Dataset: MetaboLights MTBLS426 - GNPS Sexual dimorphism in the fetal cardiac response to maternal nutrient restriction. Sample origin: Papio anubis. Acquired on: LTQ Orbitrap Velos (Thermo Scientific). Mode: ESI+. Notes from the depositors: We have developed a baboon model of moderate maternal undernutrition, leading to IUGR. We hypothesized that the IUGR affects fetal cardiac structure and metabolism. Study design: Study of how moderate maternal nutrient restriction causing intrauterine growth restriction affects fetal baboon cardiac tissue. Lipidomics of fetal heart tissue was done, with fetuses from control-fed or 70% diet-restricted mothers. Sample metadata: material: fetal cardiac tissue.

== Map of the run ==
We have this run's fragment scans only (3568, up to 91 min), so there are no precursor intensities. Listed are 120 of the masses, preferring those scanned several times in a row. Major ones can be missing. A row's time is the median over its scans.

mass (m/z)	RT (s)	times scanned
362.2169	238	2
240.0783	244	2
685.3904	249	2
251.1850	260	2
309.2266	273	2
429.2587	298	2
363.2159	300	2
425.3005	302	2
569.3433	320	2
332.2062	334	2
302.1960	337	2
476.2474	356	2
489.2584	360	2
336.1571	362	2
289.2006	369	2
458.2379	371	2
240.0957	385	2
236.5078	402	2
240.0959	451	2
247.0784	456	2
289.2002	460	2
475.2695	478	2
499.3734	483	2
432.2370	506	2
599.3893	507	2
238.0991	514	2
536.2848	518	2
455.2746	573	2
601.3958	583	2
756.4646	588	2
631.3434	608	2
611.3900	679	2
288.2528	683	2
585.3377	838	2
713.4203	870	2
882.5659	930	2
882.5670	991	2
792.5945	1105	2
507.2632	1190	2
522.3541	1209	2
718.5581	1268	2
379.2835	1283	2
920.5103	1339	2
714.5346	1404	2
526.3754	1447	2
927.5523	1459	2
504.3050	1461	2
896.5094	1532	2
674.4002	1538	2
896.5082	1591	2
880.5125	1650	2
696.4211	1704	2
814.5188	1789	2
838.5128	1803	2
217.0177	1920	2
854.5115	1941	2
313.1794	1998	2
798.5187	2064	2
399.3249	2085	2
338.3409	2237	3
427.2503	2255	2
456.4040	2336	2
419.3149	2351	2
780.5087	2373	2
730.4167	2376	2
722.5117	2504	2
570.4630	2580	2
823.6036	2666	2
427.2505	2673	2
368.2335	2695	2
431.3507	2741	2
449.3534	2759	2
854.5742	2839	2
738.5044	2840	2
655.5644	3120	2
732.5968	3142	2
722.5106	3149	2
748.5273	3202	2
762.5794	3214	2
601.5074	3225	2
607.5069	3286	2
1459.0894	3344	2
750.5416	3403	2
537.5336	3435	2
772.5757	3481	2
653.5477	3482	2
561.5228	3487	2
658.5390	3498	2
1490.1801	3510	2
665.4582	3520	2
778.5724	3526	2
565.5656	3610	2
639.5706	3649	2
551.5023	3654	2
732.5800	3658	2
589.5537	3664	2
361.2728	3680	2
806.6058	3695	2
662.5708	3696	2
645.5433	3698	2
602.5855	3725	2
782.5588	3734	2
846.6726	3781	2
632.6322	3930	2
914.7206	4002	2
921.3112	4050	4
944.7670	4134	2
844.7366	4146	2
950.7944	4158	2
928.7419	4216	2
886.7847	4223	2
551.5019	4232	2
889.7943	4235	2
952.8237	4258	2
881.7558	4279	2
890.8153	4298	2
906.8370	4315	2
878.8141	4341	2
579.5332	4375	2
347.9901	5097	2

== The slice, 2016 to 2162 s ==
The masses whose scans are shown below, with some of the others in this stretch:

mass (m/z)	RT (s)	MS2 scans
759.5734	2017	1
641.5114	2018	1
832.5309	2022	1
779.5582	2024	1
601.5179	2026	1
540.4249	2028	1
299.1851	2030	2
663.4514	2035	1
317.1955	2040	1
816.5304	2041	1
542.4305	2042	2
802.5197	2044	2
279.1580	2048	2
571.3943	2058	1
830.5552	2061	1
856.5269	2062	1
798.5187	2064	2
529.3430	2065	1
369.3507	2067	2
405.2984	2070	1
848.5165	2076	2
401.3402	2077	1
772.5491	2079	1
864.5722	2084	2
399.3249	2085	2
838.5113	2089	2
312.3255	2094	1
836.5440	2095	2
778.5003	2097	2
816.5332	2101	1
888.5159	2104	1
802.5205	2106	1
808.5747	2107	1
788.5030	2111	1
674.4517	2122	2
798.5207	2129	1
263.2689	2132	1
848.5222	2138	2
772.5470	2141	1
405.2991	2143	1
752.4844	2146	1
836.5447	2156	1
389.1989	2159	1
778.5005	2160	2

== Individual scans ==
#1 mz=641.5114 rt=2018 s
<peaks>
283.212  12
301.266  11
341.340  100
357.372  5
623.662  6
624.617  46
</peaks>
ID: Likely formula C41H70O6 ([M+H-H2O]+, ion C41H69O5+). This scan alone may not settle the call.
Peaks: m/z 341.340 C22H45O2+; m/z 357.372 C23H49O2+

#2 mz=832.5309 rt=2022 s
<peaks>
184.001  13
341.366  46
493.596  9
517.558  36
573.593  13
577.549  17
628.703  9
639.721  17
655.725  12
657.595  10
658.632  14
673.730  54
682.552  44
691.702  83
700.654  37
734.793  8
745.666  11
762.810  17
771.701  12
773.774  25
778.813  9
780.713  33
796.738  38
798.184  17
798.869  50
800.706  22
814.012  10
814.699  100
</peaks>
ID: Ion formula probably C43H79NO12P+. This scan alone may not settle the call. Much of the strong signal is not assigned to this ion.

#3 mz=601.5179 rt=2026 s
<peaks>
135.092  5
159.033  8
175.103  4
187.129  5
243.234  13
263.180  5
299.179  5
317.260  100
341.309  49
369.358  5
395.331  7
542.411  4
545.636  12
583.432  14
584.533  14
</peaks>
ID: Ion formula probably C39H69O4+. Much of the strong signal is not assigned to this ion.

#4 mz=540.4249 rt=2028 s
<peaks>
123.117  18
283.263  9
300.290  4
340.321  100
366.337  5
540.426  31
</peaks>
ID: Ion formula C31H58NO6+; adduct and structure open. Likely class: Fatty Acyls.
Peaks: m/z 123.117 C9H15+; m/z 283.263 C18H35O2+; m/z 300.290 C18H38NO2+; m/z 340.321 C21H42NO2+; m/z 366.337 C23H44NO2+ loss of C8H14O4; m/z 540.426 C31H58NO6+ (precursor)

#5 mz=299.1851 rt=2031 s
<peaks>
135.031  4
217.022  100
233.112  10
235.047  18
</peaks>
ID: Ion formula probably C16H27O5+. Much of the strong signal is not assigned to this ion.

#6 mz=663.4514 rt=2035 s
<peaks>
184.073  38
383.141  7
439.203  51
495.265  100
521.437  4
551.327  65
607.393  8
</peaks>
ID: Candidate ion formulas, none certain: C42H64O4P+ 0.55. The first would be C42H63O4P as [M+H]+. Assuming C42H64O4P+: fragments: 607.393 C38H56O4P+, 551.327 C34H48O4P+, 495.265 C30H40O4P+, 439.203 C26H32O4P+, 383.141 C22H24O4P+.

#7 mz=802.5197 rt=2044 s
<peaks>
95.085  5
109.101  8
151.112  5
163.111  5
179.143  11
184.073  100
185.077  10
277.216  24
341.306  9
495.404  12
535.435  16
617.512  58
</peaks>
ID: Likely the lipid PS 36:3;O (C42H76NO11P, [M+H]+).
Peaks: m/z 95.085 C7H11+; m/z 109.101 C8H13+; m/z 151.112 C10H15O+; m/z 163.111 C11H15O+; m/z 179.143 C12H19O+; m/z 184.073 C5H15NO4P+; m/z 277.216 C18H29O2+; m/z 341.306 C21H41O3+; m/z 495.404 C30H55O5+; m/z 535.435 C33H59O5+; m/z 617.512 C39H69O5+ loss of C3H8NO6P

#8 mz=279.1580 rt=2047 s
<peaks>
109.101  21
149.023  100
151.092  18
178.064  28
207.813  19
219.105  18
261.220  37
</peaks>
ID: Likely formula C16H22O4 ([M+H]+, ion C16H23O4+). Likely class: Benzene and substituted derivatives.
Peaks: m/z 109.101 C8H13+ loss of C8H10O4; m/z 149.023 C8H5O3+ loss of C8H18O

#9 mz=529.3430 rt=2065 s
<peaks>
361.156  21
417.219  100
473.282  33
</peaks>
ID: Ion formula probably C32H50O4P+.
Peaks: m/z 361.156 C20H26O4P+ loss of C12H24; m/z 417.219 C24H34O4P+ loss of C8H16; m/z 473.282 C28H42O4P+ loss of C4H8

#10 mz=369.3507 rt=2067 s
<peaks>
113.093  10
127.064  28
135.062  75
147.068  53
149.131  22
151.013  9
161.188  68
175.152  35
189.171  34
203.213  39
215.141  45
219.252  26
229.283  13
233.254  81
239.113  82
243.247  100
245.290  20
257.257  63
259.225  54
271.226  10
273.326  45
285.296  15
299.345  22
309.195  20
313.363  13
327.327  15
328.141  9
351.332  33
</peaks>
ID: Ion formula C27H45+; adduct and structure open. This scan alone may not settle the call. Much of the strong signal is not assigned to this ion.

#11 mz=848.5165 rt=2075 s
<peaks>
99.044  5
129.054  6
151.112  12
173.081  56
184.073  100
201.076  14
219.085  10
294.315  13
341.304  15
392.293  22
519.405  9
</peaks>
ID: Fragments with one fitting formula: 151.112 C10H15O+, 129.054 C6H9O3+.

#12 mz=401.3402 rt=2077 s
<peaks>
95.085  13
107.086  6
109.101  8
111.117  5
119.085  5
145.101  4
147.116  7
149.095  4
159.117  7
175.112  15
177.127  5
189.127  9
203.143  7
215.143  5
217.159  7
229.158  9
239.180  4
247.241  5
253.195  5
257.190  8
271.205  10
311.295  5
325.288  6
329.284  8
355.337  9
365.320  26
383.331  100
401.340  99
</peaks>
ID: Ion formula C27H45O2+; adduct and structure open. Likely class: Steroids and steroid derivatives.
Peaks: m/z 95.085 C7H11+; m/z 107.086 C8H11+; m/z 109.101 C8H13+; m/z 111.117 C8H15+; m/z 119.085 C9H11+; m/z 145.101 C11H13+; m/z 147.116 C11H15+; m/z 149.095 C10H13O+; m/z 159.117 C12H15+; m/z 175.112 C12H15O+; m/z 177.127 C12H17O+; m/z 189.127 C13H17O+; m/z 203.143 C14H19O+ loss of C13H26O; m/z 215.143 C15H19O+ loss of C12H26O; m/z 217.159 C15H21O+ loss of C12H24O; m/z 229.158 C16H21O+ loss of C11H24O; m/z 247.241 C18H31+ loss of C9H14O2; m/z 257.190 C18H25O+ loss of C9H20O; m/z 271.205 C19H27O+ loss of C8H18O; m/z 311.295 C20H39O2+ loss of C7H6; m/z 325.288 C24H37+ loss of C3H8O2; m/z 329.284 C23H37O+ loss of C4H8O; m/z 355.337 C26H43+ loss of CH2O2; m/z 365.320 C27H41+ loss of 2 H2O; m/z 383.331 C27H43O+ loss of H2O; m/z 401.340 C27H45O2+ (precursor)

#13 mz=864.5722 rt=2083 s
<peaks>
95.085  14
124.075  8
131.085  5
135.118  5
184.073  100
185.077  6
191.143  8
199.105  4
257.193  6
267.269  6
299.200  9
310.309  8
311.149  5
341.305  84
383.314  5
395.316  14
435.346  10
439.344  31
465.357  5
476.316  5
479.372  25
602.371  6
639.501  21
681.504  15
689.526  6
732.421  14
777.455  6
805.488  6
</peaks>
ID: Ion formula probably C48H83NO10P+.
Peaks: m/z 95.085 C7H11+; m/z 124.075 C7H10NO+; m/z 131.085 C10H11+; m/z 135.118 C10H15+; m/z 184.073 C5H15NO4P+; m/z 191.143 C13H19O+; m/z 267.269 C18H35O+; m/z 299.200 C20H27O2+; m/z 310.309 C20H40NO+; m/z 311.149 C16H23O6+; m/z 341.305 C21H41O3+; m/z 383.314 C23H43O4+; m/z 395.316 C24H43O4+; m/z 435.346 C27H47O4+; m/z 465.357 C28H49O5+; m/z 479.372 C29H51O5+; m/z 681.504 C36H74O9P+ loss of C12H9NO; m/z 689.526 C42H74O5P+ loss of C6H9NO5

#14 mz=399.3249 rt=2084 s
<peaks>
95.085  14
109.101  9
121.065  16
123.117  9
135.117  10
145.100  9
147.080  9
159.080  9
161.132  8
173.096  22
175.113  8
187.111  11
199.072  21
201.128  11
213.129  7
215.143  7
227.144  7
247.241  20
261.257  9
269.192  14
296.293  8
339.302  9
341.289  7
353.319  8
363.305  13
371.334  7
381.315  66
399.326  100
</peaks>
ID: Ion formula C27H43O2+; adduct and structure open. Likely class: Steroids and steroid derivatives.
Possible structures (probability): C=C1CC(=O)C(O)CC1=CC=C1CCCC2(C)C1CCC2C(C)CCCC(C)C as [M+H]+: 0.09; C=C1CC(O)(O)C(O)CC1=CC=C1CCCC2(C)C1CCC2C(C)CCCC(C)C as [M+H-H2O]+: 0.05; CC(C)CCCC(C)C1CCC2C3C=CC4=CC(=O)C(O)CC4(C)C3CCC12C as [M+H]+: 0.04; other: 0.82
Peaks: m/z 95.085 C7H11+; m/z 109.101 C8H13+; m/z 121.065 C8H9O+; m/z 123.117 C9H15+; m/z 135.117 C10H15+; m/z 147.080 C10H11O+; m/z 159.080 C11H11O+; m/z 161.132 C12H17+; m/z 173.096 C12H13O+; m/z 187.111 C13H15O+; m/z 201.128 C14H17O+ loss of C13H26O; m/z 215.143 C15H19O+ loss of C12H24O; m/z 247.241 C18H31+ loss of C9H12O2; m/z 261.257 C19H33+ loss of C8H10O2; m/z 353.319 C26H41+ loss of CH2O2; m/z 363.305 C27H39+ loss of 2 H2O; m/z 381.315 C27H41O+ loss of H2O; m/z 399.326 C27H43O2+ (precursor)

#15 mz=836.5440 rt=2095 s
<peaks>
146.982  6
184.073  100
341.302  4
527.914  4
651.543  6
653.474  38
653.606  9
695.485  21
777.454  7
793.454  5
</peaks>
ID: Tentatively CCCc1oc(CCCCCCCCC(=O)OCC(COP(=O)([O-])OCC[N+](C)(C)C)OC(=O)CCCC=CCC=CCC=CCC=CCCCCCO)c(C)c1C or a related isomer (C46H78NO10P, [M+H]+). Likely class: Glycerophospholipids.
Peaks: m/z 184.073 C5H15NO4P+

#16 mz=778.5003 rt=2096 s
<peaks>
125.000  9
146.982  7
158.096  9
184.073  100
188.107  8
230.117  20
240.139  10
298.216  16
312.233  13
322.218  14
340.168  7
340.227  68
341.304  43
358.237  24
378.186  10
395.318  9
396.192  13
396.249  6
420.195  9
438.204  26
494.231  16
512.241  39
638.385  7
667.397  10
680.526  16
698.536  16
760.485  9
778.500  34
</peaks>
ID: Ion formula probably C43H73NO9P+.
Peaks: m/z 125.000 C2H6O4P+; m/z 158.096 C11H12N+; m/z 184.073 C5H15NO4P+; m/z 188.107 C12H14NO+; m/z 230.117 C14H16NO2+; m/z 298.216 C20H28NO+; m/z 312.233 C21H30NO+; m/z 322.218 C22H28NO+; m/z 340.227 C22H30NO2+; m/z 341.304 C21H41O3+; m/z 358.237 C22H32NO3+; m/z 378.186 C27H24NO+; m/z 396.192 C20H31NO5P+; m/z 396.249 C18H39NO6P+; m/z 438.204 C22H33NO6P+; m/z 494.231 C25H37NO7P+; m/z 512.241 C25H39NO8P+; m/z 667.397 C36H60O9P+ loss of C7H13N; m/z 680.526 C43H70NO5+ loss of H3PO4; m/z 698.536 C43H72NO6+ loss of HPO3; m/z 778.500 C43H73NO9P+ (precursor)

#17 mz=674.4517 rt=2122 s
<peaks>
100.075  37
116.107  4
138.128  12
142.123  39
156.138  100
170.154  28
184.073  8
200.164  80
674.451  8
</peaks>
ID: Fragments with one fitting formula: 170.154 C10H20NO+, 156.138 C9H18NO+, 142.123 C8H16NO+, 138.128 C9H16N+, 100.075 C5H10NO+. Candidate ion formulas, none certain: C39H65NO6P+ 0.42.

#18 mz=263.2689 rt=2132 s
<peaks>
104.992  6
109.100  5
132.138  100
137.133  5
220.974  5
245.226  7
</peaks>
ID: Ion formula probably C14H35N2O2+.
Peaks: m/z 109.100 C8H13+; m/z 132.138 C7H18NO+ loss of C7H17NO; m/z 137.133 C10H17+

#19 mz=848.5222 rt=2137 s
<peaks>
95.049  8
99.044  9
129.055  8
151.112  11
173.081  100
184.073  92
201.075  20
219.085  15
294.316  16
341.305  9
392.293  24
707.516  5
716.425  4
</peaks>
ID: Fragments with one fitting formula: 151.112 C10H15O+, 129.055 C6H9O3+.

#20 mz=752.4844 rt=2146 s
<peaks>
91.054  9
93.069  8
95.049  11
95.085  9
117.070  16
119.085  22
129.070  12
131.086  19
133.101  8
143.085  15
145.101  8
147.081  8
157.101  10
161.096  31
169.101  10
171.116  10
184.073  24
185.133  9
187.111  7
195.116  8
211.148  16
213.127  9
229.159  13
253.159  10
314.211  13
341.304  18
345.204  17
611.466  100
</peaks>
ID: Ion formula C41H71NO9P+; adduct and structure open. Likely class: Glycerophospholipids.
Peaks: m/z 91.054 C7H7+; m/z 93.069 C7H9+; m/z 95.049 C6H7O+; m/z 95.085 C7H11+; m/z 117.070 C9H9+; m/z 119.085 C9H11+; m/z 129.070 C10H9+; m/z 131.086 C10H11+; m/z 133.101 C10H13+; m/z 143.085 C11H11+; m/z 145.101 C11H13+; m/z 147.081 C10H11O+; m/z 157.101 C12H13+; m/z 161.096 C11H13O+; m/z 169.101 C13H13+; m/z 171.116 C13H15+; m/z 184.073 C5H15NO4P+; m/z 185.133 C14H17+; m/z 187.111 C13H15O+; m/z 195.116 C15H15+; m/z 211.148 C16H19+; m/z 213.127 C15H17O+; m/z 229.159 C16H21O+; m/z 253.159 C18H21O+; m/z 314.211 C20H28NO2+; m/z 341.304 C21H41O3+; m/z 611.466 C39H63O5+ loss of C2H8NO4P

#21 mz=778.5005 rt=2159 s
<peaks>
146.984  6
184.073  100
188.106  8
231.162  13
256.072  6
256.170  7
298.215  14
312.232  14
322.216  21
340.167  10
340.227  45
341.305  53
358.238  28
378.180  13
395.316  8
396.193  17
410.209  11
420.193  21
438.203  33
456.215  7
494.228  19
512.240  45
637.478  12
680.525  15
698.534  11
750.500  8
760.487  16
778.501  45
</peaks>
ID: Ion formula probably C43H73NO9P+.
Peaks: m/z 146.984 C4H4O4P+; m/z 184.073 C5H15NO4P+; m/z 188.106 C12H14NO+; m/z 231.162 C15H21NO+•; m/z 256.170 C17H22NO+; m/z 312.232 C21H30NO+; m/z 322.216 C22H28NO+; m/z 340.167 C17H27NO4P+; m/z 340.227 C22H30NO2+; m/z 341.305 C21H41O3+; m/z 358.238 C22H32NO3+; m/z 395.316 C24H43O4+; m/z 396.193 C20H31NO5P+; m/z 410.209 C21H33NO5P+; m/z 420.193 C22H31NO5P+; m/z 438.203 C22H33NO6P+; m/z 456.215 C22H35NO7P+; m/z 494.228 C25H37NO7P+; m/z 512.240 C25H39NO8P+; m/z 680.525 C43H70NO5+ loss of H3PO4; m/z 698.534 C43H72NO6+ loss of HPO3; m/z 760.487 C43H71NO8P+ loss of H2O; m/z 778.501 C43H73NO9P+ (precursor)

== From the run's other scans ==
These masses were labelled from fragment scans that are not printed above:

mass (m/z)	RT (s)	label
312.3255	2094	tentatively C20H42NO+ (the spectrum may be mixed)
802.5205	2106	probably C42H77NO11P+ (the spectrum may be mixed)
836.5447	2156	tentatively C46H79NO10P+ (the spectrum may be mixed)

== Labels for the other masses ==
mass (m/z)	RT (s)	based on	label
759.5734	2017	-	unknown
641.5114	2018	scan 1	probably C41H70O6 [M+H-H2O]+
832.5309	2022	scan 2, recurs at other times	tentatively C43H79NO12P+ (the spectrum may be mixed) (perhaps background, or a peak's tail)
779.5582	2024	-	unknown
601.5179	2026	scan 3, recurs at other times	tentatively C39H69O4+ (the spectrum may be mixed) (perhaps background, or a peak's tail)
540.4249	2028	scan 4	C31H58NO6+
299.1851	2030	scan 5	tentatively C16H27O5+ (the spectrum may be mixed)
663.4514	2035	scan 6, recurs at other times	unknown (perhaps background, or a peak's tail)
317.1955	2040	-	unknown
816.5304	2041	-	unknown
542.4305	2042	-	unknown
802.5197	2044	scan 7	likely PS 36:3;O, C42H76NO11P [M+H]+
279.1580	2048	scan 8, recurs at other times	probably C16H22O4 [M+H]+ (perhaps background, or a peak's tail)
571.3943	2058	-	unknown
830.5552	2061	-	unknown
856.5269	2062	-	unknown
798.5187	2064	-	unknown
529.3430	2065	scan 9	tentatively C32H50O4P+
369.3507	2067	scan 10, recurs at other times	probably C27H45+ (the spectrum may be mixed) (perhaps background, or a peak's tail)
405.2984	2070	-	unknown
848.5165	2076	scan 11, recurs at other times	unknown (perhaps background, or a peak's tail)
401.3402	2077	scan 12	C27H45O2+
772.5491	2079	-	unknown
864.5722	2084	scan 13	tentatively C48H83NO10P+
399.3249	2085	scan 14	C27H43O2+
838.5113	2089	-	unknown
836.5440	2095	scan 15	tentatively CCCc1oc(CCCCCCCCC(=O)OCC(COP(=O)([O-])OCC[N+](C)(C)C)OC(=O)CCCC=CCC=CCC=CCC=CCCCCCO)c(C)c1C or an isomer, C46H78NO10P [M+H]+
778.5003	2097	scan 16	tentatively C43H73NO9P+
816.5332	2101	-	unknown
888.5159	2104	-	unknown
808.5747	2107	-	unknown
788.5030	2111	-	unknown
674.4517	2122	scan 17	unknown
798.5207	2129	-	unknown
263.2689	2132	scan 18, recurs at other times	tentatively C14H35N2O2+ (perhaps background, or a peak's tail)
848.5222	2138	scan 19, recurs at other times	unknown (perhaps background, or a peak's tail)
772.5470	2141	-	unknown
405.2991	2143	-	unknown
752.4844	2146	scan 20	C41H71NO9P+
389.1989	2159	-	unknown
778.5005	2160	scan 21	tentatively C43H73NO9P+